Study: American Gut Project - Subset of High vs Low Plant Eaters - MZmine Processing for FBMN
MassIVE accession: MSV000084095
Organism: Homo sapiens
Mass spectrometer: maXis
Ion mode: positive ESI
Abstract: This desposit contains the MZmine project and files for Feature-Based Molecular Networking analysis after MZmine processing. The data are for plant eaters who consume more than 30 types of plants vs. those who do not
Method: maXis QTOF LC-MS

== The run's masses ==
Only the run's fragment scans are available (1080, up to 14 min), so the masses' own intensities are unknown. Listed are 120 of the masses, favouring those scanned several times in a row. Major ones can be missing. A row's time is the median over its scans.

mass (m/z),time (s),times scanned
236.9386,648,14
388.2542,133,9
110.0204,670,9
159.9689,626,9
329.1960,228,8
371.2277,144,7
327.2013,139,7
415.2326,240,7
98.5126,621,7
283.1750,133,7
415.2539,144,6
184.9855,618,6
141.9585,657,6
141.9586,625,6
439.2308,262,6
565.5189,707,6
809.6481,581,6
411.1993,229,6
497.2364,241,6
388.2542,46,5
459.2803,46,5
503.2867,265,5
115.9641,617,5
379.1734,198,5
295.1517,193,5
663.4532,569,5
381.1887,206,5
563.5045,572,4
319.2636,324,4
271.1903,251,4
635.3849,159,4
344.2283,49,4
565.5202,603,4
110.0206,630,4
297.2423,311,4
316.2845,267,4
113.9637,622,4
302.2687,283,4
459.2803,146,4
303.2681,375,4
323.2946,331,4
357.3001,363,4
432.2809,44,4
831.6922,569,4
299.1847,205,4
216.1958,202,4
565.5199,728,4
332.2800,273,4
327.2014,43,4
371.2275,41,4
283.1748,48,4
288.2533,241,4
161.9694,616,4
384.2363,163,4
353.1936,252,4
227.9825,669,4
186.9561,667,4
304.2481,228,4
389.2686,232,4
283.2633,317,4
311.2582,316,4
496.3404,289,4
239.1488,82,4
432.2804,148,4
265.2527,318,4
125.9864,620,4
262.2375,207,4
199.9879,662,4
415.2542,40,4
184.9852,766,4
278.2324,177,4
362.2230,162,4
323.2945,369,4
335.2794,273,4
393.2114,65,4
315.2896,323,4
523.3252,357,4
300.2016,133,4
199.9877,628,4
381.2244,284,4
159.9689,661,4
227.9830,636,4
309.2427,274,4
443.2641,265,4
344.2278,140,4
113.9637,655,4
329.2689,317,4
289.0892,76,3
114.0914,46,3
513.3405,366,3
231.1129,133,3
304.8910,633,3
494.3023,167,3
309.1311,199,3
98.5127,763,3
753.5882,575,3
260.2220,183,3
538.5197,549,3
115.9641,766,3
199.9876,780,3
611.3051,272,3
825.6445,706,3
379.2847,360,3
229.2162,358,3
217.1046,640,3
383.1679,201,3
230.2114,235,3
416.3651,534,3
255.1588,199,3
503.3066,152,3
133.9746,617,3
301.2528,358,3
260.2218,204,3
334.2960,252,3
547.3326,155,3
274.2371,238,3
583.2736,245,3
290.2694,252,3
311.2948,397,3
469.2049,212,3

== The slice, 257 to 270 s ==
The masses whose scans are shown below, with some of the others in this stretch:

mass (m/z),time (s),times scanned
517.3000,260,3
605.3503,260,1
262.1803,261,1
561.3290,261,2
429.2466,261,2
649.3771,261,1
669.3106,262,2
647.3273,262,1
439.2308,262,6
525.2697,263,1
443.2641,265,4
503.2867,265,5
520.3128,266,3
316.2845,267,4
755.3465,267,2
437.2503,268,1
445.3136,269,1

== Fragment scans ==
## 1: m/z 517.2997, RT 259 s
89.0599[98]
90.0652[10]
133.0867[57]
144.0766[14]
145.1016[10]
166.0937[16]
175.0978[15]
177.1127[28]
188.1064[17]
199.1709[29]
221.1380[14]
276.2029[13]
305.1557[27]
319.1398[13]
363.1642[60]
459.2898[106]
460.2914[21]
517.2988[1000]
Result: Fragments with one fitting formula: 145.1016 C11H13+, 144.0766 C5H10N3O2+, 89.0599 C4H9O2+. Often a marker: 89.0599 (polyethylene glycol unit); isomers are possible. No formula scored well. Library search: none.

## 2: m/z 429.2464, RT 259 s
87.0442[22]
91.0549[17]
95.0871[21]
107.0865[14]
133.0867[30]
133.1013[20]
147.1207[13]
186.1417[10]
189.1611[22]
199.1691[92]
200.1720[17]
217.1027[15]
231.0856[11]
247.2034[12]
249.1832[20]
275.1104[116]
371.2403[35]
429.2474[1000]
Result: Losses from the precursor: C6H12O6 to 249.1832. Fragments with one fitting formula: 133.1013 C10H13+, 91.0549 C7H7+, 87.0442 C4H7O2+. Often a marker: 91.0549 (benzyl or tropylium); isomers are possible. No formula scored well. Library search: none.

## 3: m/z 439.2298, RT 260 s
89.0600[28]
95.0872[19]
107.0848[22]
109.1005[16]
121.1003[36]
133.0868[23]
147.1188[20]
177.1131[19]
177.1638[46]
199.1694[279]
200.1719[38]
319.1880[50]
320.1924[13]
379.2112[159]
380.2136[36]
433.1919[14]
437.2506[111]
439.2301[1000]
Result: Likely formula C21H36O8 ([M+Na]+, ion C21H36NaO8+).
Structure candidates for C21H36O8 [M+Na]+, most likely first: [(2S,3S,4R)-2,3,4-triacetyloxytridecyl] acetate, CCCCCCCCCC(OC(C)=O)C(OC(C)=O)C(COC(C)=O)OC(C)=O (16%); [7-acetyloxy-4,4-bis(3-acetyloxypropyl)heptyl] acetate, CC(=O)OCCCC(CCCOC(C)=O)(CCCOC(C)=O)CCCOC(C)=O (9%); none of these (75%)
Peak formulas, by exact mass: 89.0600: C4H9O2+; 107.0848: C8H11+; 109.1005: C8H13+; 121.1003: C9H13+; 133.0868: C6H13O3+; 177.1131: C8H17O4+; 177.1638: C13H21+; 199.1694: C12H23O2+; 319.1880: C17H28NaO4+ loss of C4H8O4; 379.2112: C21H31O6+; 439.2301: precursor

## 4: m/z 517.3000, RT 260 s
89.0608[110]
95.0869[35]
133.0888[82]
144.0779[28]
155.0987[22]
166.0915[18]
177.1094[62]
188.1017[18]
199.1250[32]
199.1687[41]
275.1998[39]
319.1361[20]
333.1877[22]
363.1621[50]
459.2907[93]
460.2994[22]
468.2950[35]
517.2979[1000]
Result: No formula scored well. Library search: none.

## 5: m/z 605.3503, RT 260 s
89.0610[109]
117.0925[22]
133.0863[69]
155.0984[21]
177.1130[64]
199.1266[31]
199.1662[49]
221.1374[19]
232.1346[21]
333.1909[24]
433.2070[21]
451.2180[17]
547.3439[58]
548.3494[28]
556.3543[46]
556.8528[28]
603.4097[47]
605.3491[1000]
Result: Best ion formula, uncertain: C28H54NaO12+. This spectrum alone may not be enough to confirm it.

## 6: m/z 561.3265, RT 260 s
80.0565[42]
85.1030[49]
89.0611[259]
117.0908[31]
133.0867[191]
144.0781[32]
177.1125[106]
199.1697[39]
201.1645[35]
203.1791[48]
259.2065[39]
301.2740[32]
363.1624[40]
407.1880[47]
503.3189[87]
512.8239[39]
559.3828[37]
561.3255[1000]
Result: Best ion formula, uncertain: C28H49O11+. This spectrum alone may not be enough to confirm it.

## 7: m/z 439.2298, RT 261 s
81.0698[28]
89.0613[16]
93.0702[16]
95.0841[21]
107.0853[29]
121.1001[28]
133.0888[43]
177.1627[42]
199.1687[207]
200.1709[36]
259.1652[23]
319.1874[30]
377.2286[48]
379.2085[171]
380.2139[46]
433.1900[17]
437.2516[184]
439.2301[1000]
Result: Best ion formula, uncertain: C21H36NaO8+. A better scan would help confirm this.
Peak formulas, by exact mass: 81.0698: C6H9+; 93.0702: C7H9+; 107.0853: C8H11+; 199.1687: C12H23O2+; 319.1874: C17H28NaO4+ loss of C4H8O4; 379.2085: C19H32NaO6+ loss of C2H4O2; 439.2301: precursor

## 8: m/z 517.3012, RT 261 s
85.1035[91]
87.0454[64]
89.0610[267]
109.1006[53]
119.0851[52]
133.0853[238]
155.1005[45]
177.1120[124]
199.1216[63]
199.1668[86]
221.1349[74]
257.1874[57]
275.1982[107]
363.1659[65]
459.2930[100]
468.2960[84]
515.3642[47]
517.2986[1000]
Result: No formula scored well. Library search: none.

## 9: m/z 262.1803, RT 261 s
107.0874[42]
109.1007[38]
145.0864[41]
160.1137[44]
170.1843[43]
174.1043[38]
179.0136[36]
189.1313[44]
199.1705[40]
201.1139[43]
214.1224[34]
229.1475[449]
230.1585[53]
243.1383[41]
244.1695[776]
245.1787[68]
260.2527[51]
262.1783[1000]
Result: Losses from the precursor: H2O to 244.1695. No formula scored well. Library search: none.

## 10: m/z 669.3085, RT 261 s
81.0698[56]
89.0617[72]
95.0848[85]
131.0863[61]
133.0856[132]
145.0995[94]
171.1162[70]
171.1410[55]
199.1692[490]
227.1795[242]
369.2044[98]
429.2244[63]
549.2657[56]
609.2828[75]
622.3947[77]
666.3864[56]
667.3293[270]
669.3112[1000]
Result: Best ion formula, uncertain: C31H50NaO14+. A better scan would help confirm this.
Peak formulas, by exact mass: 81.0698: C6H9+; 95.0848: C7H11+; 131.0863: C10H11+; 133.0856: C6H13O3+; 171.1162: C13H15+; 199.1692: C12H23O2+; 227.1795: C17H23+; 369.2044: C21H30NaO4+; 429.2244: C23H34NaO6+; 549.2657: C27H42NaO10+ loss of C4H8O4; 669.3112: precursor

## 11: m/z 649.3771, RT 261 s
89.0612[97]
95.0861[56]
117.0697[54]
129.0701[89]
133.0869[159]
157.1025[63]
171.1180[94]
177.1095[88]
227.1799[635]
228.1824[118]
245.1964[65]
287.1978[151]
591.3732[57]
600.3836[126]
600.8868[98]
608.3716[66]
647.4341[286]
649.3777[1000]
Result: Fragments with one fitting formula: 129.0701 C10H9+, 117.0697 C9H9+, 95.0861 C7H11+. No formula scored well. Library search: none.

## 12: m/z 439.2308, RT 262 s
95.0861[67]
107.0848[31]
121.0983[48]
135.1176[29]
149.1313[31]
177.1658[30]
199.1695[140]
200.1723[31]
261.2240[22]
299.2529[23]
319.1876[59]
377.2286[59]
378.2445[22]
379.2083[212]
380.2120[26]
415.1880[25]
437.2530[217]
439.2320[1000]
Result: Best ion formula, uncertain: C21H36NaO8+. A better scan would help confirm this.
Peak formulas, by exact mass: 95.0861: C7H11+; 107.0848: C8H11+; 135.1176: C10H15+; 199.1695: C12H23O2+; 319.1876: C17H28NaO4+ loss of C4H8O4; 379.2083: C19H32NaO6+ loss of C2H4O2; 439.2320: precursor

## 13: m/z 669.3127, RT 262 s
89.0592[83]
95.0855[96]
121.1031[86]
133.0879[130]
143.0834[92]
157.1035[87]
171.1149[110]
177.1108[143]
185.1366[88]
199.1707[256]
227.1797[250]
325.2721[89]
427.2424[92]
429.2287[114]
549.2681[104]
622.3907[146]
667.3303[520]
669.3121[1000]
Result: Fragments with one fitting formula: 95.0855 C7H11+, 89.0592 C4H9O2+. Often a marker: 89.0592 (polyethylene glycol unit); isomers are possible. No formula scored well. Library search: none.

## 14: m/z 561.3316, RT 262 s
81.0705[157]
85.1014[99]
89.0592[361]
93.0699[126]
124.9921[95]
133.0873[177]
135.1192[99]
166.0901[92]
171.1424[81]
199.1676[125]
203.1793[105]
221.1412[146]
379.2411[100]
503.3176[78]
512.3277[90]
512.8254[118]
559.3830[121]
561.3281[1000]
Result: Fragments with one fitting formula: 93.0699 C7H9+, 89.0592 C4H9O2+, 85.1014 C6H13+. Often a marker: 89.0592 (polyethylene glycol unit); isomers are possible. No formula scored well. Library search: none.

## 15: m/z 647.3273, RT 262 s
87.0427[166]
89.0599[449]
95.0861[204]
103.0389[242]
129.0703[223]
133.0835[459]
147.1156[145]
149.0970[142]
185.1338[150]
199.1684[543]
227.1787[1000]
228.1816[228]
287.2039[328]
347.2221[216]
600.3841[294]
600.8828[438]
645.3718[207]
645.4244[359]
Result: Best ion formula, uncertain: C31H51O14+.

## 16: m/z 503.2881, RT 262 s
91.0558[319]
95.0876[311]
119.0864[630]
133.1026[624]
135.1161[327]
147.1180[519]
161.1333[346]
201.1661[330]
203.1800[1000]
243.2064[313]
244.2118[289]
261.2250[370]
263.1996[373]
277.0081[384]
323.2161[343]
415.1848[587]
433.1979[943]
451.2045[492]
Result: No formula scored well. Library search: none.

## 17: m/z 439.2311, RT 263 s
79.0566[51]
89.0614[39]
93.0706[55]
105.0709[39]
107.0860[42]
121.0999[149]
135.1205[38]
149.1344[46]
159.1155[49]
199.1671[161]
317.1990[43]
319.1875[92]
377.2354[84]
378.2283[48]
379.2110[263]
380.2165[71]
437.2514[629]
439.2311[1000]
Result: Best ion formula, uncertain: C21H36NaO8+. A better scan would help confirm this.

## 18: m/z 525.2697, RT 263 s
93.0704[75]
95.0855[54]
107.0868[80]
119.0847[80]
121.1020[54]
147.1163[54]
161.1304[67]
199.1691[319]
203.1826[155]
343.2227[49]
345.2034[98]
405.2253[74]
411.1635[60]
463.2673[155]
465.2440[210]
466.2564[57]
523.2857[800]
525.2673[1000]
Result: Fragments with one fitting formula: 95.0855 C7H11+, 93.0704 C7H9+. No formula scored well. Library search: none.

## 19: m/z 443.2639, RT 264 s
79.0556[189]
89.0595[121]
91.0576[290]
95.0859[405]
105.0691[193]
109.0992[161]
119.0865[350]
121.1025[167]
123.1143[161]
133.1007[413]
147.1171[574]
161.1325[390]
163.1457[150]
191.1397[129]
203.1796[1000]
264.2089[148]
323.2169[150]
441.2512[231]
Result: Best ion formula, uncertain: C23H39O8+. A better scan would help confirm this.
Structure candidates for C23H38O8 [M+H]+, most likely first: Cochliobolin E, CC(=O)OCC1C2C(COC3OC(CO)C(O)C(O)C3O)=C(C)C1(C)CCC2C(C)C (11%); none of these (89%)
Peak formulas, by exact mass: 89.0595: C4H9O2+; 95.0859: C7H11+; 105.0691: C8H9+; 119.0865: C9H11+; 133.1007: C10H13+; 147.1171: C11H15+; 161.1325: C12H17+; 203.1796: C15H23+; 264.2089: C17H28O2+•

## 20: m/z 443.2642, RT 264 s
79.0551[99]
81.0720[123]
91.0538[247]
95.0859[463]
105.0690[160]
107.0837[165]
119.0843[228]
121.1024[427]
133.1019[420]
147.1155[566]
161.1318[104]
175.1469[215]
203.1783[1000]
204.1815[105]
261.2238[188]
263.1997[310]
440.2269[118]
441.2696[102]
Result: Best ion formula, uncertain: C23H39O8+. A better scan would help confirm this.

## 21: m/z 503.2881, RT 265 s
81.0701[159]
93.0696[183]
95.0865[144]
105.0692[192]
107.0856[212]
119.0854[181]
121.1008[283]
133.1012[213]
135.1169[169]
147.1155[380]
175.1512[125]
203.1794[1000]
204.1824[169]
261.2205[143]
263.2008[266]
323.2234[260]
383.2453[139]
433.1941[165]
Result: Fragments with one fitting formula: 135.1169 C10H15+, 133.1012 C10H13+, 121.1008 C9H13+, 119.0854 C9H11+, 107.0856 C8H11+, 93.0696 C7H9+, 81.0701 C6H9+. No formula scored well. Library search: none.

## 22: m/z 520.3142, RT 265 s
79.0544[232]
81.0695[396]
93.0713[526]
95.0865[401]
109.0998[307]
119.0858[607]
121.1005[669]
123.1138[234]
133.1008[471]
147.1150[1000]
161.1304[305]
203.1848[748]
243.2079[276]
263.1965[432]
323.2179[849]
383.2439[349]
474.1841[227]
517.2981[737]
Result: Fragments with one fitting formula: 133.1008 C10H13+, 119.0858 C9H11+, 81.0695 C6H9+, 79.0544 C6H7+. No formula scored well. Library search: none.

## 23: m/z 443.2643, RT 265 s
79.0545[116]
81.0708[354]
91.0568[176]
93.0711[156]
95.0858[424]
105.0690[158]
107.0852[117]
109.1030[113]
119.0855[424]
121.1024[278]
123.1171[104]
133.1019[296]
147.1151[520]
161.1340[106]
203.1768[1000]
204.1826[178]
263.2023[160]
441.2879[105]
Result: Best ion formula, uncertain: C23H39O8+. A better scan would help confirm this.

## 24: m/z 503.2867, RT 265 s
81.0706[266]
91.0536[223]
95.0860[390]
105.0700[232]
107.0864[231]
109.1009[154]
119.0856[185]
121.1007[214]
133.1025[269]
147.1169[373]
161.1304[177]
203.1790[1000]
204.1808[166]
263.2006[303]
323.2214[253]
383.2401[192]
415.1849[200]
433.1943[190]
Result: Fragments with one fitting formula: 147.1169 C11H15+, 119.0856 C9H11+, 109.1009 C8H13+, 105.0700 C8H9+, 95.0860 C7H11+. No formula scored well. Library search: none.

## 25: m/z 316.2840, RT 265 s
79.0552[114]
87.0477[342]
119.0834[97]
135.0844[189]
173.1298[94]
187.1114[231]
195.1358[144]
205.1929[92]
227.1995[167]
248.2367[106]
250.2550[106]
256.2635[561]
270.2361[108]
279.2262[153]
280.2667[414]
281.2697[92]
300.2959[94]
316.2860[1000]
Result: Best ion formula, uncertain: C18H38NO3+.

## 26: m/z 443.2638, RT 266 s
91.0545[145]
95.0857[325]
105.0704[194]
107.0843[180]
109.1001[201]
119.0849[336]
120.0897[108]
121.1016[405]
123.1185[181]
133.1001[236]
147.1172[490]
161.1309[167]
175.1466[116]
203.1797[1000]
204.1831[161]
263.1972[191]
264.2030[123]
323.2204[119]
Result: Best ion formula, uncertain: C23H39O8+. A better scan would help confirm this.
Structure candidates for C23H38O8 [M+H]+, most likely first: Cochliobolin E, CC(=O)OCC1C2C(COC3OC(CO)C(O)C(O)C3O)=C(C)C1(C)CCC2C(C)C (11%); none of these (89%)
Peak formulas, by exact mass: 91.0545: C7H7+; 95.0857: C7H11+; 105.0704: C8H9+; 119.0849: C9H11+; 121.1016: C9H13+; 147.1172: C11H15+; 203.1797: C15H23+

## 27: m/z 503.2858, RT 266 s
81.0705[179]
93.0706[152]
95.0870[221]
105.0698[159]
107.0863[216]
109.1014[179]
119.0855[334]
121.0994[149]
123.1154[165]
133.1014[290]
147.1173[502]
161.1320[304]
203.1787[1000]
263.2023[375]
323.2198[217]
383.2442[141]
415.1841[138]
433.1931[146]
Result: Fragments with one fitting formula: 147.1173 C11H15+, 133.1014 C10H13+, 119.0855 C9H11+, 109.1014 C8H13+, 105.0698 C8H9+, 81.0705 C6H9+. No formula scored well. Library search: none.

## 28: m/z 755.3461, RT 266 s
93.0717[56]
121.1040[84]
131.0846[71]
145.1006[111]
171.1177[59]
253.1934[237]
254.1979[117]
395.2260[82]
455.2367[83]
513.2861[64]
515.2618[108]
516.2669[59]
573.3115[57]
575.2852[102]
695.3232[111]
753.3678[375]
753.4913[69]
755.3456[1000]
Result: Losses from the precursor: C6H12O6 to 575.2852. No formula scored well. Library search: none.

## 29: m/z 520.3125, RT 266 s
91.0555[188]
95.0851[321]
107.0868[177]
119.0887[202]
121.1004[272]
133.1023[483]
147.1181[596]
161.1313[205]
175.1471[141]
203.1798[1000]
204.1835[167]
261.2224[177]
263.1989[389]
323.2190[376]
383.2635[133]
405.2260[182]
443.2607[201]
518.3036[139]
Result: The ion is C25H46NO10+. A better scan would help confirm this.

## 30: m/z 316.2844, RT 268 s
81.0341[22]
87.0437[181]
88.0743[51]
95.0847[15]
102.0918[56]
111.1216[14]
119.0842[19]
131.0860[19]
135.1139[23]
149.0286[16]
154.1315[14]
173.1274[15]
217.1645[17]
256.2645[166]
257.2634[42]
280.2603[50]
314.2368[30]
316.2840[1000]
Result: The ion is C18H38NO3+.
Peak formulas, by exact mass: 81.0341: C5H5O+; 87.0437: C4H7O2+; 95.0847: C7H11+; 102.0918: C5H12NO+; 131.0860: C10H11+; 256.2645: C16H34NO+ loss of C2H4O2; 316.2840: precursor

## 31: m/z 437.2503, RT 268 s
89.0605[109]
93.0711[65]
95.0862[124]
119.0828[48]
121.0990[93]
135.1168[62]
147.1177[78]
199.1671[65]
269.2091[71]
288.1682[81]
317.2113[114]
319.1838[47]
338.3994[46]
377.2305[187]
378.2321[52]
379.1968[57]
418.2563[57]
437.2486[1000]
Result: Losses from the precursor: C2H4O2 to 377.2305. Fragments with one fitting formula: 135.1168 C10H15+, 95.0862 C7H11+. No formula scored well. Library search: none.

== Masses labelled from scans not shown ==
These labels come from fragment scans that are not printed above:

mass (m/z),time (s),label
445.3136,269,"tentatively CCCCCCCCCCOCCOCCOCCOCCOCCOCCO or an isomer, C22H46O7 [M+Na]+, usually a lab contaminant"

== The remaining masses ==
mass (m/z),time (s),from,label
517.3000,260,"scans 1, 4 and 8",unlabelled
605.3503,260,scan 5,tentatively C28H54NaO12+
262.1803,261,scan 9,unlabelled
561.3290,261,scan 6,tentatively C28H49O11+
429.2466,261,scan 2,unlabelled
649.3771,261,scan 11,unlabelled
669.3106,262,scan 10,tentatively C31H50NaO14+
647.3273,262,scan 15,tentatively C31H51O14+
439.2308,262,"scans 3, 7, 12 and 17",probably C21H36O8 [M+Na]+
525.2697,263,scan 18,unlabelled
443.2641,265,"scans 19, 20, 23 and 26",tentatively C23H39O8+
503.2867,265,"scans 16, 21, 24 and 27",unlabelled
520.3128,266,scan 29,probably C25H46NO10+
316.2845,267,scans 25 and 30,tentatively C18H38NO3+
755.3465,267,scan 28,unlabelled
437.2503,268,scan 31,unlabelled